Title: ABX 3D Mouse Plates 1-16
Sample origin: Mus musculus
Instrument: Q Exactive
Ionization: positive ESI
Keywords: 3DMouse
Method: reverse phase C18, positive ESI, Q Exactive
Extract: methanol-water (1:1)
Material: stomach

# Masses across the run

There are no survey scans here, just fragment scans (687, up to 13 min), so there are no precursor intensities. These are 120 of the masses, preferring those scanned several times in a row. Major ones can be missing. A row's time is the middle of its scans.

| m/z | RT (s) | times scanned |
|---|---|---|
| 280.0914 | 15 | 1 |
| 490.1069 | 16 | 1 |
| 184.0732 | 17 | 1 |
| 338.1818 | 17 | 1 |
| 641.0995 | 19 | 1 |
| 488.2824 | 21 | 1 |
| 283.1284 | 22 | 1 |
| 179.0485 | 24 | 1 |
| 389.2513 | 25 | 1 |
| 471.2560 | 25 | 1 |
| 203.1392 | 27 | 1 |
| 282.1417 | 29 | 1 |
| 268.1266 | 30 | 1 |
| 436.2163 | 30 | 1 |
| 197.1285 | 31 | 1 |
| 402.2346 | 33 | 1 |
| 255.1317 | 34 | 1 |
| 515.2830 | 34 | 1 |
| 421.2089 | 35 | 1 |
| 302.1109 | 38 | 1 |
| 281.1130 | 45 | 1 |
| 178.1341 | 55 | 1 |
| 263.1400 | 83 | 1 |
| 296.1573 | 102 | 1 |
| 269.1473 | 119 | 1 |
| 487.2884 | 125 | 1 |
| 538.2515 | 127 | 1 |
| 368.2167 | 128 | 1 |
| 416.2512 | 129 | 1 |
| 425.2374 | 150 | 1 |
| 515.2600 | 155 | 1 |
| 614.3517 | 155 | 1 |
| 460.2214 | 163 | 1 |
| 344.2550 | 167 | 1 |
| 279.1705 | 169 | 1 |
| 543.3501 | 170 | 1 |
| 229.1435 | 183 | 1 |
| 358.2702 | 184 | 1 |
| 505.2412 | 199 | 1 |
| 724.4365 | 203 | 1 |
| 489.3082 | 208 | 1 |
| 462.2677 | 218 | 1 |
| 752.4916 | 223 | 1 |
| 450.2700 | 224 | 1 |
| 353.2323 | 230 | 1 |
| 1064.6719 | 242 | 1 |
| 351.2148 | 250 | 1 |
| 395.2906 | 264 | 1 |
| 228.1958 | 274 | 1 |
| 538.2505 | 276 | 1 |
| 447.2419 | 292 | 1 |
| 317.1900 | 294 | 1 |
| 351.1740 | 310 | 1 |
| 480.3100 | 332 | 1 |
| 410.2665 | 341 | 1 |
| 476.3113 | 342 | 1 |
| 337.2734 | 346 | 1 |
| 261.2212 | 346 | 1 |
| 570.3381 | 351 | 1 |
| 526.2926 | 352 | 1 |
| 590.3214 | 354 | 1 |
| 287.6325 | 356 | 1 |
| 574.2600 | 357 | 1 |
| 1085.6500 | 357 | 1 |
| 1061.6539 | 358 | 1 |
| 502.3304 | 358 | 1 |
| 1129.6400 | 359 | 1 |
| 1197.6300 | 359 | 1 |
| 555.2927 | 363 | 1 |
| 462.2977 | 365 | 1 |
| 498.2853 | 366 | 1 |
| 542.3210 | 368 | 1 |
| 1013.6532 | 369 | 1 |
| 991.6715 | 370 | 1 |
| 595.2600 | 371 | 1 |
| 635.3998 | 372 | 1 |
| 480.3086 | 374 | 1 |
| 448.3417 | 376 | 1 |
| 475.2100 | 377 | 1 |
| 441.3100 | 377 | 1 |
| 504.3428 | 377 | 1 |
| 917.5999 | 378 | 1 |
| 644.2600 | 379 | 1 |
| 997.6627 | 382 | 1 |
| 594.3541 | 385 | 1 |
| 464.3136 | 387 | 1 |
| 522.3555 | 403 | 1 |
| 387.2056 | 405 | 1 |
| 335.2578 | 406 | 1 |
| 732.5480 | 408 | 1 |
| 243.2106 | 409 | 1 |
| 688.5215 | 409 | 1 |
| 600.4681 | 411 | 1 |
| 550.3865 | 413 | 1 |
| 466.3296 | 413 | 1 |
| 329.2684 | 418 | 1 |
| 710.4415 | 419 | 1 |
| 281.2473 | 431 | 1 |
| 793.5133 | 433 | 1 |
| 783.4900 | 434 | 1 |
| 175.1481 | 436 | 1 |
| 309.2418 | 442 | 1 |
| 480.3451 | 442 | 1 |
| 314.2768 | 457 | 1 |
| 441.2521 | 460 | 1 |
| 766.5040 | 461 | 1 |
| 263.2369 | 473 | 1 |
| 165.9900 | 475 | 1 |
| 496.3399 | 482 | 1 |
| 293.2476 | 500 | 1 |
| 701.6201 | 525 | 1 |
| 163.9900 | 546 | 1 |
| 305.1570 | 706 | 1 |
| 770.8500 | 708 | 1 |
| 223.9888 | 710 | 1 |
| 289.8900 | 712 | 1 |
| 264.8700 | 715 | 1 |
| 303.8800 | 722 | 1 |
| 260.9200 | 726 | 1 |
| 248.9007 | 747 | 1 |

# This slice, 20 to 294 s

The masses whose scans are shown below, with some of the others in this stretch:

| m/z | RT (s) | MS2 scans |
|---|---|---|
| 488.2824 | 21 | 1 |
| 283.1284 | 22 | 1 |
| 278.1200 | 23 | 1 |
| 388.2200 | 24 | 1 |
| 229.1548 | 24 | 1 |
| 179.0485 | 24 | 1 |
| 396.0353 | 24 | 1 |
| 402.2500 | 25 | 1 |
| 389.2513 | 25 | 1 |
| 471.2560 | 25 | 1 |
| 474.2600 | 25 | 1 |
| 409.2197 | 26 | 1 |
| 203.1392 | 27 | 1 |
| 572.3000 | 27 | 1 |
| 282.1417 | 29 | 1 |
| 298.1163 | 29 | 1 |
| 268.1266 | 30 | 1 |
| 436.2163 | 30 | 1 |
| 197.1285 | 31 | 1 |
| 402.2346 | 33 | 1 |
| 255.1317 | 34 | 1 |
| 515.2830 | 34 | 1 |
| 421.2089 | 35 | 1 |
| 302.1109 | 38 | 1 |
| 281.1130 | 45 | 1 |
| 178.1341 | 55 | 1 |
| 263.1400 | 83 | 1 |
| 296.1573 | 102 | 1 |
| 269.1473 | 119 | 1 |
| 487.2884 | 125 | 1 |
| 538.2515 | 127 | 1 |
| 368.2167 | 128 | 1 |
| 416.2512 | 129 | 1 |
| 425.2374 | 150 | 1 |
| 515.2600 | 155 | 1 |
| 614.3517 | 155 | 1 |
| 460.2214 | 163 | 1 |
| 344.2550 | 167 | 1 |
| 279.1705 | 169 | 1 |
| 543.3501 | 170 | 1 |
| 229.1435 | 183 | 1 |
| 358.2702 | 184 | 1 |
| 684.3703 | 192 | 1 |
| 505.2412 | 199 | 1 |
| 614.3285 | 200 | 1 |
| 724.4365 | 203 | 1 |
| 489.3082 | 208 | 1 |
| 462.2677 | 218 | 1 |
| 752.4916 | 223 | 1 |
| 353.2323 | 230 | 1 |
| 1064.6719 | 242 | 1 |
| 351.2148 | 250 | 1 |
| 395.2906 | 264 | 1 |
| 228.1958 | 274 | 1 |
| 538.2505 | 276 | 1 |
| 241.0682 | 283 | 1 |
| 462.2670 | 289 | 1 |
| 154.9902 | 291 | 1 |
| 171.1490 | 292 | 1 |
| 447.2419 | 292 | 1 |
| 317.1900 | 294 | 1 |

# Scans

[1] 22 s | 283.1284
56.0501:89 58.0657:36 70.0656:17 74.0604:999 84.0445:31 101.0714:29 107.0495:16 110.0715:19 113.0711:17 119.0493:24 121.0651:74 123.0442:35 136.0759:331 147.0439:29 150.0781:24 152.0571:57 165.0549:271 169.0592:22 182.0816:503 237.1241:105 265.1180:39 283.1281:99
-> Likely Thr-Tyr, CC(O)C(N)C(=O)NC(Cc1ccc(O)cc1)C(=O)O or a close isomer (C13H18N2O5, [M+H]+). (p = 0.76).
Peak formulas, by exact mass: m/z 56.0501 C3H6N+ | m/z 74.0604 C3H8NO+ | m/z 121.0651 C8H9O+ (loss of C5H10N2O4) | m/z 136.0759 C8H10NO+ (loss of C5H9NO4) | m/z 165.0549 C9H9O3+ (loss of C4H10N2O2) | m/z 182.0816 C9H12NO3+ (loss of C4H7NO2) | m/z 237.1241 C12H17N2O3+ (loss of CH2O2) | m/z 283.1281 C13H19N2O5+ precursor

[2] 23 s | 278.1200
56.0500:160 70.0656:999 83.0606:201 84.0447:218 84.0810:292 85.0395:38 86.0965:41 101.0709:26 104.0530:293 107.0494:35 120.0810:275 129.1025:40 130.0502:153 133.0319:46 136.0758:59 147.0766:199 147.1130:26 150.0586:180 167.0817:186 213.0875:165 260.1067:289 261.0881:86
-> Low-mass fragments fit 136.0758 C8H10NO+, 120.0810 C8H10N+, 84.0810 C5H10N+, 84.0447 C4H6NO+, 70.0656 C4H8N+, 56.0500 C3H6N+.

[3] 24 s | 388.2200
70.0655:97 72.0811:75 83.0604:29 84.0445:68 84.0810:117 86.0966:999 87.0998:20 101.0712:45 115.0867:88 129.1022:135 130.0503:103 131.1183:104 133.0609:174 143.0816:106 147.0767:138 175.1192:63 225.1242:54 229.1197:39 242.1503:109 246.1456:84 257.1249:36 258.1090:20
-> Tentatively Gln-Leu-Gln, CC(C)CC(NC(=O)C(N)CCC(N)=O)C(=O)NC(CCC(N)=O)C(=O)O or a related isomer (C16H29N5O6, [M+H]+). (p = 0.51). Class: Polypeptides.
Candidates for C16H29N5O6 [M+H]+, with the chance of each: Gln-Leu-Gln, CC(C)CC(NC(=O)C(N)CCC(N)=O)C(=O)NC(CCC(N)=O)C(=O)O: 0.14 | none of these: 0.86
Peak formulas, by exact mass: m/z 70.0655 C4H8N+ | m/z 72.0811 C4H10N+ | m/z 84.0445 C4H6NO+ | m/z 84.0810 C5H10N+ | m/z 86.0966 C5H12N+ | m/z 101.0712 C4H9N2O+ | m/z 115.0867 C5H11N2O+ | m/z 129.1022 C6H13N2O+ | m/z 130.0503 C5H8NO3+ | m/z 131.1183 C6H15N2O+ | m/z 133.0609 C4H9N2O3+ | m/z 143.0816 C6H11N2O2+ | m/z 147.0767 C5H11N2O3+ | m/z 175.1192 C6H15N4O2+ | m/z 225.1242 C11H17N2O3+ (loss of C5H13N3O3) | m/z 242.1503 C11H20N3O3+ (loss of C5H10N2O3) | m/z 246.1456 C10H20N3O4+ (loss of C6H10N2O2)

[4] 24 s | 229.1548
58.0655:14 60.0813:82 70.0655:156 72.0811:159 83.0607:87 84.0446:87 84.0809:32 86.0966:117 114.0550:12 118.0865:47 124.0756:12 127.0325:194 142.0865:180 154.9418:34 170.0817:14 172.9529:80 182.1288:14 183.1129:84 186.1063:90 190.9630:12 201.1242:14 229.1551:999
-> The ion is C11H21N2O3+. (p = 0.95). Class: Carboxylic acids and derivatives. A better scan would help confirm this.
Peak formulas, by exact mass: m/z 58.0655 C3H8N+ (loss of C8H13NO3) | m/z 60.0813 C3H10N+ (loss of C8H11NO3) | m/z 70.0655 C4H8N+ (loss of C7H13NO3) | m/z 72.0811 C4H10N+ (loss of C7H11NO3) | m/z 83.0607 C4H7N2+ (loss of C7H14O3) | m/z 84.0446 C4H6NO+ (loss of C7H15NO2) | m/z 84.0809 C5H10N+ (loss of C6H11NO3) | m/z 86.0966 C5H12N+ (loss of C6H9NO3) | m/z 114.0550 C5H8NO2+ (loss of C6H13NO) | m/z 118.0865 C5H12NO2+ (loss of C6H9NO) | m/z 124.0756 C7H10NO+ (loss of C4H11NO2) | m/z 142.0865 C7H12NO2+ (loss of C4H9NO) | m/z 170.0817 C8H12NO3+ (loss of C3H9N) | m/z 183.1129 C9H15N2O2+ (loss of C2H6O) | m/z 201.1242 C9H17N2O3+ (loss of C2H4) | m/z 229.1551 C11H21N2O3+ precursor

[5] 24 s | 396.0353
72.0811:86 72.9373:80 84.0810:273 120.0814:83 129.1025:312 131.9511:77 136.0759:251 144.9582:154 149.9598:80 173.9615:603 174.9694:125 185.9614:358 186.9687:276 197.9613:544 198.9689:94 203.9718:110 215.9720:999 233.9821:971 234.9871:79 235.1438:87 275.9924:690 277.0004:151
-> Reads as inorganic or metal-containing ion. (p = 0.80)

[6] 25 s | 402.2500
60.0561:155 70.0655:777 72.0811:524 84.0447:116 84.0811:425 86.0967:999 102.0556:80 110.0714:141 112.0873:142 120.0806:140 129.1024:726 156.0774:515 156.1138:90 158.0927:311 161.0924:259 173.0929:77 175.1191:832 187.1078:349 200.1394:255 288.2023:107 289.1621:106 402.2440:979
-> Low-mass fragments fit 161.0924 C6H13N2O3+, 158.0927 C6H12N3O2+, 129.1024 C6H13N2O+, 120.0806 C8H10N+, 112.0873 C5H10N3+, 110.0714 C5H8N3+, 102.0556 C4H8NO2+, 86.0967 C5H12N+, 84.0811 C5H10N+, 84.0447 C4H6NO+, 72.0811 C4H10N+, 70.0655 C4H8N+. Formula candidates: C21H32N5O3+, score 0.36.

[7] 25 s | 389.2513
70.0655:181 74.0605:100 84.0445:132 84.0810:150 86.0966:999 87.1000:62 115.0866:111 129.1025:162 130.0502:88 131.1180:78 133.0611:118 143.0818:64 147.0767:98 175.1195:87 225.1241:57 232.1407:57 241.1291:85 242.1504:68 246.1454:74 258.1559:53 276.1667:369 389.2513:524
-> Ion formula probably C16H33N6O5+. (p = 0.62).
Peak formulas, by exact mass: m/z 70.0655 C4H8N+ | m/z 74.0605 C3H8NO+ | m/z 84.0445 C4H6NO+ | m/z 84.0810 C5H10N+ | m/z 86.0966 C5H12N+ | m/z 115.0866 C5H11N2O+ | m/z 129.1025 C6H13N2O+ | m/z 130.0502 C5H8NO3+ | m/z 131.1180 C6H15N2O+ | m/z 133.0611 C4H9N2O3+ | m/z 143.0818 C6H11N2O2+ | m/z 147.0767 C5H11N2O3+ | m/z 175.1195 C6H15N4O2+ | m/z 225.1241 C11H17N2O3+ (loss of C5H16N4O2) | m/z 232.1407 C8H18N5O3+ (loss of C8H15NO2) | m/z 241.1291 C10H17N4O3+ (loss of C6H16N2O2) | m/z 242.1504 C11H20N3O3+ (loss of C5H13N3O2) | m/z 246.1454 C10H20N3O4+ (loss of C6H13N3O) | m/z 258.1559 C10H20N5O3+ (loss of C6H13NO2) | m/z 276.1667 C10H22N5O4+ (loss of C6H11NO) | m/z 389.2513 C16H33N6O5+ precursor

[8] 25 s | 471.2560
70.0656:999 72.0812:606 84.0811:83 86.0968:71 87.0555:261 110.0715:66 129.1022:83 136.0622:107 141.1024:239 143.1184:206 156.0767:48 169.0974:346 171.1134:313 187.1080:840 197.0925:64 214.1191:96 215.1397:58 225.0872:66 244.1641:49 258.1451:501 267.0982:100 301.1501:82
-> Ion C20H35N6O7+, likely [M+H]+ of C20H34N6O7; structure open. (p = 0.88).
Peak formulas, by exact mass: m/z 70.0656 C4H8N+ | m/z 72.0812 C4H10N+ | m/z 84.0811 C5H10N+ | m/z 86.0968 C5H12N+ | m/z 87.0555 C3H7N2O+ | m/z 110.0715 C5H8N3+ | m/z 129.1022 C6H13N2O+ | m/z 136.0622 C5H6N5+ | m/z 141.1024 C7H13N2O+ | m/z 143.1184 C7H15N2O+ | m/z 156.0767 C6H10N3O2+ | m/z 169.0974 C8H13N2O2+ | m/z 171.1134 C8H15N2O2+ | m/z 187.1080 C8H15N2O3+ | m/z 197.0925 C9H13N2O3+ | m/z 214.1191 C9H16N3O3+ | m/z 215.1397 C10H19N2O3+ | m/z 225.0872 C10H13N2O4+ | m/z 258.1451 C11H20N3O4+ | m/z 267.0982 C12H15N2O5+ | m/z 301.1501 C12H21N4O5+ (loss of C8H14N2O2)

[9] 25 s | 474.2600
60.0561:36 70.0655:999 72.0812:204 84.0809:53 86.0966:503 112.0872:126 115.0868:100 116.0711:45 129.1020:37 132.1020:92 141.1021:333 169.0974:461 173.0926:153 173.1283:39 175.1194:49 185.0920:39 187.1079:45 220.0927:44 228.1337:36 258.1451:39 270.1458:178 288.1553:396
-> Ion C25H36N3O6+, likely [M+H]+ of C25H35N3O6; structure open. A better scan would help confirm this. (p = 0.71).
Candidates for C25H35N3O6 [M+H]+, with the chance of each: CC(C)N(CC(O)COc1ccc(CC(N)=O)cc1)CC(O)COc1ccc(CC(N)=O)cc1: 0.28 | none of these: 0.72
Peak formulas, by exact mass: m/z 70.0655 C4H8N+ | m/z 72.0812 C4H10N+ | m/z 84.0809 C5H10N+ | m/z 86.0966 C5H12N+ | m/z 112.0872 C5H10N3+ | m/z 115.0868 C5H11N2O+ | m/z 116.0711 C5H10NO2+ | m/z 132.1020 C6H14NO2+ | m/z 141.1021 C7H13N2O+ | m/z 169.0974 C8H13N2O2+ | m/z 173.0926 C7H13N2O3+ | m/z 187.1079 C8H15N2O3+ | m/z 220.0927 C7H14N3O5+ | m/z 270.1458 C12H20N3O4+ | m/z 288.1553 C12H22N3O5+ (loss of C13H14O)

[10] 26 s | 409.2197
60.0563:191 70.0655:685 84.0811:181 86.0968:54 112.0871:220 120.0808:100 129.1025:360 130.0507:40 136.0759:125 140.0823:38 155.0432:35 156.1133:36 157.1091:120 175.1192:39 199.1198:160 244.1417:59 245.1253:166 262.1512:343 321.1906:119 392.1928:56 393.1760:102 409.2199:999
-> Tentatively Arg-Ser-Phe, NC(N)=NCCCC(N)C(=O)NC(CO)C(=O)NC(Cc1ccccc1)C(=O)O or a related isomer (C18H28N6O5, [M+H]+). (p = 0.61).
Peak formulas, by exact mass: m/z 70.0655 C4H8N+ | m/z 84.0811 C5H10N+ | m/z 86.0968 C5H12N+ | m/z 112.0871 C5H10N3+ | m/z 120.0808 C8H10N+ | m/z 129.1025 C6H13N2O+ | m/z 130.0507 C5H8NO3+ | m/z 136.0759 C8H10NO+ | m/z 140.0823 C6H10N3O+ | m/z 156.1133 C7H14N3O+ | m/z 157.1091 C6H13N4O+ | m/z 175.1192 C6H15N4O2+ | m/z 199.1198 C8H15N4O2+ | m/z 245.1253 C9H17N4O4+ (loss of C9H12N2O) | m/z 262.1512 C9H20N5O4+ (loss of C9H9NO) | m/z 392.1928 C18H26N5O5+ (loss of NH3) | m/z 409.2199 C18H29N6O5+ precursor

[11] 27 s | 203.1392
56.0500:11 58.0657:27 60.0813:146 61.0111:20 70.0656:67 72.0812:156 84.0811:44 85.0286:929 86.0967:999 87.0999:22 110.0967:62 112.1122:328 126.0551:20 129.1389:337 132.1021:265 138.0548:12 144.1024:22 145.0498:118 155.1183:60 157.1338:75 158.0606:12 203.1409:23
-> Tentatively Ala-Leu, CC(C)CC(NC(=O)C(C)N)C(=O)O or a related isomer (C9H18N2O3, [M+H]+). (p = 0.61).
Peak formulas, by exact mass: m/z 60.0813 C3H10N+ (loss of C6H9NO3) | m/z 70.0656 C4H8N+ (loss of C5H11NO3) | m/z 72.0812 C4H10N+ (loss of C5H9NO3) | m/z 84.0811 C5H10N+ (loss of C4H9NO3) | m/z 85.0286 C4H5O2+ (loss of C5H14N2O) | m/z 86.0967 C5H12N+ (loss of C4H7NO3) | m/z 110.0967 C7H12N+ (loss of C2H7NO3) | m/z 112.1122 C7H14N+ (loss of C2H5NO3) | m/z 129.1389 C7H17N2+ (loss of C2H2O3) | m/z 132.1021 C6H14NO2+ (loss of C3H5NO) | m/z 155.1183 C8H15N2O+ (loss of CH4O2) | m/z 157.1338 C8H17N2O+ (loss of CH2O2) | m/z 203.1409 C9H19N2O3+ precursor

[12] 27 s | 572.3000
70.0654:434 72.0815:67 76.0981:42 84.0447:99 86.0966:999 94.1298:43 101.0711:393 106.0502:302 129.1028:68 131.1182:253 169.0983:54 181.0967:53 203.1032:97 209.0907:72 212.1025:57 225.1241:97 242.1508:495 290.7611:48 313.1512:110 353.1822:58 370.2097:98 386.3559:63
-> Low-mass fragments fit 131.1182 C6H15N2O+, 129.1028 C6H13N2O+, 106.0502 C3H8NO3+, 101.0711 C4H9N2O+, 86.0966 C5H12N+, 84.0447 C4H6NO+, 72.0815 C4H10N+, 70.0654 C4H8N+.

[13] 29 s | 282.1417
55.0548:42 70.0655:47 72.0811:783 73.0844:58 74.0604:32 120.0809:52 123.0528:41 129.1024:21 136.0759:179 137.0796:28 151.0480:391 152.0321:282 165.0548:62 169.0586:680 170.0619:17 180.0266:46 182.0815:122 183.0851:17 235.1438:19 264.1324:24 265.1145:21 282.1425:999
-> Ion formula probably C11H21N3NaO4+. (p = 0.59).
Peak formulas, by exact mass: m/z 55.0548 C4H7+ | m/z 70.0655 C4H8N+ | m/z 72.0811 C4H10N+ | m/z 74.0604 C3H8NO+ | m/z 120.0809 C8H10N+ | m/z 123.0528 C4H8N2NaO+ (loss of C7H13NO3) | m/z 136.0759 C8H10NO+ | m/z 151.0480 C5H8N2NaO2+ (loss of C6H13NO2) | m/z 152.0321 C5H7NNaO3+ (loss of C6H14N2O) | m/z 165.0548 C9H9O3+ | m/z 169.0586 C5H10N2NaO3+ (loss of C6H11NO) | m/z 180.0266 C6H7NNaO4+ (loss of C5H14N2) | m/z 182.0815 C9H12NO3+ | m/z 282.1425 C11H21N3NaO4+ precursor

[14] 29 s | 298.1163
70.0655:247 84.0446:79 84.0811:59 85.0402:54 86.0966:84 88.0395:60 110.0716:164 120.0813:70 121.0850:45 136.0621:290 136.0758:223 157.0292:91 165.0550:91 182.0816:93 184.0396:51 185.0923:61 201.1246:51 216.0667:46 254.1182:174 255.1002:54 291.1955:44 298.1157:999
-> Ion C11H21KN3O4+, likely [M+K]+ of C11H21N3O4; structure open. This ion alone may not settle the call. (p = 0.77).
Peak formulas, by exact mass: m/z 70.0655 C4H8N+ | m/z 84.0446 C4H6NO+ | m/z 84.0811 C5H10N+ | m/z 85.0402 C3H5N2O+ | m/z 86.0966 C5H12N+ | m/z 88.0395 C3H6NO2+ | m/z 110.0716 C5H8N3+ (loss of C6H13KO4) | m/z 120.0813 C8H10N+ | m/z 136.0758 C8H10NO+ | m/z 165.0550 C9H9O3+ | m/z 182.0816 C9H12NO3+ | m/z 184.0396 C9H9KN2+• | m/z 185.0923 C8H13N2O3+ (loss of C3H8KNO) | m/z 201.1246 C9H17N2O3+ (loss of C2H4KNO) | m/z 216.0667 C10H13KN2O+• | m/z 298.1157 C11H21KN3O4+ precursor

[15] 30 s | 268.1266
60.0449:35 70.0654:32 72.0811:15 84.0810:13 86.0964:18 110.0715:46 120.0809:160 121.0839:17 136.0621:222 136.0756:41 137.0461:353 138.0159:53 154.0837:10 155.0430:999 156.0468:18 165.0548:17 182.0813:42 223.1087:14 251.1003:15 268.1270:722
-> Ion C10H19N3NaO4+, likely [M+Na]+ of C10H19N3O4; structure open. (p = 0.81). Class: Carboxylic acids and derivatives.
Peak formulas, by exact mass: m/z 110.0715 C5H8N3+ (loss of C5H11NaO4) | m/z 120.0809 C8H10N+ | m/z 136.0756 C8H10NO+ | m/z 138.0159 C4H5NNaO3+ (loss of C6H14N2O) | m/z 155.0430 C4H8N2NaO3+ (loss of C6H11NO) | m/z 182.0813 C9H12NO3+ | m/z 268.1270 C10H19N3NaO4+ precursor

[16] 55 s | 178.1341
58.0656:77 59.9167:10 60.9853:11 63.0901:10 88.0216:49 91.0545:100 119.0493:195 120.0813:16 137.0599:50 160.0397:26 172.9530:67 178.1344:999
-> Ion formula probably C10H16N3+.

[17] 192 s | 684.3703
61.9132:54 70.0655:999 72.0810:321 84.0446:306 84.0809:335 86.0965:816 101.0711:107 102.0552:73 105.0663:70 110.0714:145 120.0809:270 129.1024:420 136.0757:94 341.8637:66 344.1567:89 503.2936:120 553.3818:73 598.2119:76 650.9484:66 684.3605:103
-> Low-mass fragments fit 136.0757 C8H10NO+, 129.1024 C6H13N2O+, 120.0809 C8H10N+, 110.0714 C5H8N3+, 105.0663 C3H9N2O2+, 102.0552 C4H8NO2+, 101.0711 C4H9N2O+, 86.0965 C5H12N+, 84.0809 C5H10N+, 84.0446 C4H6NO+, 72.0810 C4H10N+, 70.0655 C4H8N+.

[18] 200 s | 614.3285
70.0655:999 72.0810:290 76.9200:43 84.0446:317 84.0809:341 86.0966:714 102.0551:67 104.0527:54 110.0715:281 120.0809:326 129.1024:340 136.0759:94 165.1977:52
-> Low-mass fragments fit 136.0759 C8H10NO+, 129.1024 C6H13N2O+, 120.0809 C8H10N+, 110.0715 C5H8N3+, 102.0551 C4H8NO2+, 86.0966 C5H12N+, 84.0809 C5H10N+, 84.0446 C4H6NO+, 72.0810 C4H10N+, 70.0655 C4H8N+. Formula candidates: C29H48N3O11+, score 0.11.

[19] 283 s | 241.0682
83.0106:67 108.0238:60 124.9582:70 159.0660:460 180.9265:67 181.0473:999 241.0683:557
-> [M+Na]+ of C9H14O6; best candidate, uncertain: triacetin, CC(=O)OCC(COC(C)=O)OC(C)=O. (p = 0.69).
Candidates for C9H14O6 [M+Na]+, with the chance of each: triacetin, CC(=O)OCC(COC(C)=O)OC(C)=O: 0.69 | none of these: 0.31
Peak formulas, by exact mass: m/z 83.0106 C2H4NaO2+ (loss of C7H10O4) | m/z 159.0660 C7H11O4+ (loss of C2H3NaO2) | m/z 181.0473 C7H10NaO4+ (loss of C2H4O2) | m/z 241.0683 C9H14NaO6+ precursor

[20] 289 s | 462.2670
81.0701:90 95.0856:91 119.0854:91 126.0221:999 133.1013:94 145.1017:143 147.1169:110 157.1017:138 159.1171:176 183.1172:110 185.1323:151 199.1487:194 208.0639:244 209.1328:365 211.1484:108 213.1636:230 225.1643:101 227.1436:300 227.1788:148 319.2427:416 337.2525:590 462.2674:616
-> Ion formula probably C26H40NO4S+. (p = 0.64).
Peak formulas, by exact mass: m/z 81.0701 C6H9+ | m/z 95.0856 C7H11+ | m/z 119.0854 C9H11+ | m/z 126.0221 C2H8NO3S+ | m/z 133.1013 C10H13+ | m/z 145.1017 C11H13+ | m/z 147.1169 C11H15+ | m/z 157.1017 C12H13+ | m/z 159.1171 C12H15+ | m/z 183.1172 C14H15+ | m/z 185.1323 C14H17+ | m/z 199.1487 C15H19+ | m/z 208.0639 C7H14NO4S+ | m/z 209.1328 C16H17+ | m/z 211.1484 C16H19+ | m/z 213.1636 C16H21+ | m/z 225.1643 C17H21+ | m/z 227.1436 C16H19O+ | m/z 227.1788 C17H23+ | m/z 319.2427 C24H31+ | m/z 337.2525 C24H33O+ (loss of C2H7NO3S) | m/z 462.2674 C26H40NO4S+ precursor

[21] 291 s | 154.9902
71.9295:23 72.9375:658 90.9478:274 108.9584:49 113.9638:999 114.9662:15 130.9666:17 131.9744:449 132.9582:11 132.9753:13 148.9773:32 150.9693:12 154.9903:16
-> Reads as inorganic or metal-containing ion. (p = 0.80)

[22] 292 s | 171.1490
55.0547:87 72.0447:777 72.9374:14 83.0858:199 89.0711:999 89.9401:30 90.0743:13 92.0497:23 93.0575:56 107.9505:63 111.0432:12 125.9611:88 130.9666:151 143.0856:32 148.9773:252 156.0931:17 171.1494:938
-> [M+H]+ of C9H18N2O; best candidate, uncertain: 3-Cyclohexyl-1,1-dimethylurea, CN(C)C(=O)NC1CCCCC1. (p = 0.58).
Candidates for C9H18N2O [M+H]+, with the chance of each: 3-Cyclohexyl-1,1-dimethylurea, CN(C)C(=O)NC1CCCCC1: 0.58 | none of these: 0.42
Peak formulas, by exact mass: m/z 55.0547 C4H7+ (loss of C5H12N2O) | m/z 72.0447 C3H6NO+ (loss of C6H13N) | m/z 83.0858 C6H11+ (loss of C3H8N2O) | m/z 89.0711 C3H9N2O+ (loss of C6H10) | m/z 171.1494 C9H19N2O+ precursor

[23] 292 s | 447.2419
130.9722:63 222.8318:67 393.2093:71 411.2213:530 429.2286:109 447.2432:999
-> Losses from the precursor: 2 H2O to 411.2213, 3 H2O to 393.2093.

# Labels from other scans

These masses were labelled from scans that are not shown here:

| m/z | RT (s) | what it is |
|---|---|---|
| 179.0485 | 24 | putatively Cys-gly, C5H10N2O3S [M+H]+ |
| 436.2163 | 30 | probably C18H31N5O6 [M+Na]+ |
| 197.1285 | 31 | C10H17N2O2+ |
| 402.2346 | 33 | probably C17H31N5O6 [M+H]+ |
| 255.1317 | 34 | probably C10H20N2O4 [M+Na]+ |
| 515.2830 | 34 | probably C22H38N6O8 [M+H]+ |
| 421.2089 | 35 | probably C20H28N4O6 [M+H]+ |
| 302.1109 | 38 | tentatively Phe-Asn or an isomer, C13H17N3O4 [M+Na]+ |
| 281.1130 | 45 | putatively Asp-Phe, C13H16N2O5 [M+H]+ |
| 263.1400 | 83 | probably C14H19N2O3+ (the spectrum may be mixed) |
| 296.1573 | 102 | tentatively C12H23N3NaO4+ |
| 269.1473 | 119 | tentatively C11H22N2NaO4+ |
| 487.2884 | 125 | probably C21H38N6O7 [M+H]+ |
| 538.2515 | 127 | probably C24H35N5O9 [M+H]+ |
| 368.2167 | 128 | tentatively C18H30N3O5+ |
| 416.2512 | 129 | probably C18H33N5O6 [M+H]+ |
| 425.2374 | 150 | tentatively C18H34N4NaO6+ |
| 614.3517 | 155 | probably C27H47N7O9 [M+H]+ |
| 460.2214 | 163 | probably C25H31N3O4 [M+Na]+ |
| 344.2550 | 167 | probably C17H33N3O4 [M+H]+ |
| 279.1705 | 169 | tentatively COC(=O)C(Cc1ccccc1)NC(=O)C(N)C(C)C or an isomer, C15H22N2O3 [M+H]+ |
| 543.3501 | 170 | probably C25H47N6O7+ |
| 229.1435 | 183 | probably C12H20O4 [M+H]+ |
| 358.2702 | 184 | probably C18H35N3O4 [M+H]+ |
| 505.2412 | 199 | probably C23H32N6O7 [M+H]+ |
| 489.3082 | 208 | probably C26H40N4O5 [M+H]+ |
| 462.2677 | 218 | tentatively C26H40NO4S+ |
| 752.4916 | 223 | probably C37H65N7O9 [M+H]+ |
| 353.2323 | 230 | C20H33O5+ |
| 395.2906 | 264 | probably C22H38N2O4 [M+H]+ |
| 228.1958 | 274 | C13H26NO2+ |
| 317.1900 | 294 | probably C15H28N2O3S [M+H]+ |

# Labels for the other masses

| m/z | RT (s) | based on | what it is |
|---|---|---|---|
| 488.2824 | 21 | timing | probably [M+NH4]+ of the molecule that gives 471.2560 (C20H34N6O7) |
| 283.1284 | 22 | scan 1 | likely Thr-Tyr or an isomer, C13H18N2O5 [M+H]+ |
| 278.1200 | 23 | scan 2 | unknown |
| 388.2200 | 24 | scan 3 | tentatively Gln-Leu-Gln or an isomer, C16H29N5O6 [M+H]+ |
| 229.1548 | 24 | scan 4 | probably C11H21N2O3+ |
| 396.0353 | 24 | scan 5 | probably an inorganic or metal-containing ion |
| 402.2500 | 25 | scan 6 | unknown |
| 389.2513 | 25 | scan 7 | tentatively C16H33N6O5+ |
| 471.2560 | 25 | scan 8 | probably C20H34N6O7 [M+H]+ |
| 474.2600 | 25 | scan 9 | probably C25H35N3O6 [M+H]+ |
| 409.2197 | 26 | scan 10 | tentatively Arg-Ser-Phe or an isomer, C18H28N6O5 [M+H]+ |
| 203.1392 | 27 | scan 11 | tentatively Ala-Leu or an isomer, C9H18N2O3 [M+H]+ |
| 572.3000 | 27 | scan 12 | unknown |
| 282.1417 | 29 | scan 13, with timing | probably [M+Na]+ of the molecule that gives 298.1163 (C11H21N3O4) |
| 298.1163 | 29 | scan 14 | probably C11H21N3O4 [M+K]+ |
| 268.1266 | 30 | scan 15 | probably C10H19N3O4 [M+Na]+ |
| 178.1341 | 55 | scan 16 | tentatively C10H16N3+ |
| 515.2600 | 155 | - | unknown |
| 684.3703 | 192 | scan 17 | unknown |
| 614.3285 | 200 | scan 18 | unknown |
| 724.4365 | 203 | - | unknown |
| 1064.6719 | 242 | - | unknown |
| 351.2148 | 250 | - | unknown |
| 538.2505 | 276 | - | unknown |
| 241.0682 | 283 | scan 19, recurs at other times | tentatively triacetin, C9H14O6 [M+Na]+ (perhaps background, or a peak's tail) |
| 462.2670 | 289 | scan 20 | tentatively C26H40NO4S+ |
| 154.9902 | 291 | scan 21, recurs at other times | probably an inorganic or metal-containing ion (perhaps background, or a peak's tail) |
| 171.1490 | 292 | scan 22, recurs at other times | tentatively 3-Cyclohexyl-1,1-dimethylurea, C9H18N2O [M+H]+ (perhaps background, or a peak's tail) |
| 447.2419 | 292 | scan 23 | unknown |

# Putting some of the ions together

- At 25 s, 2 masses probably come from one molecule, C20H34N6O7: 471.2560 [M+H]+ and 488.2824 [M+NH4]+.
- At 29 s, 2 masses probably come from one molecule, C11H21N3O4: 298.1163 [M+K]+ and 282.1417 [M+Na]+.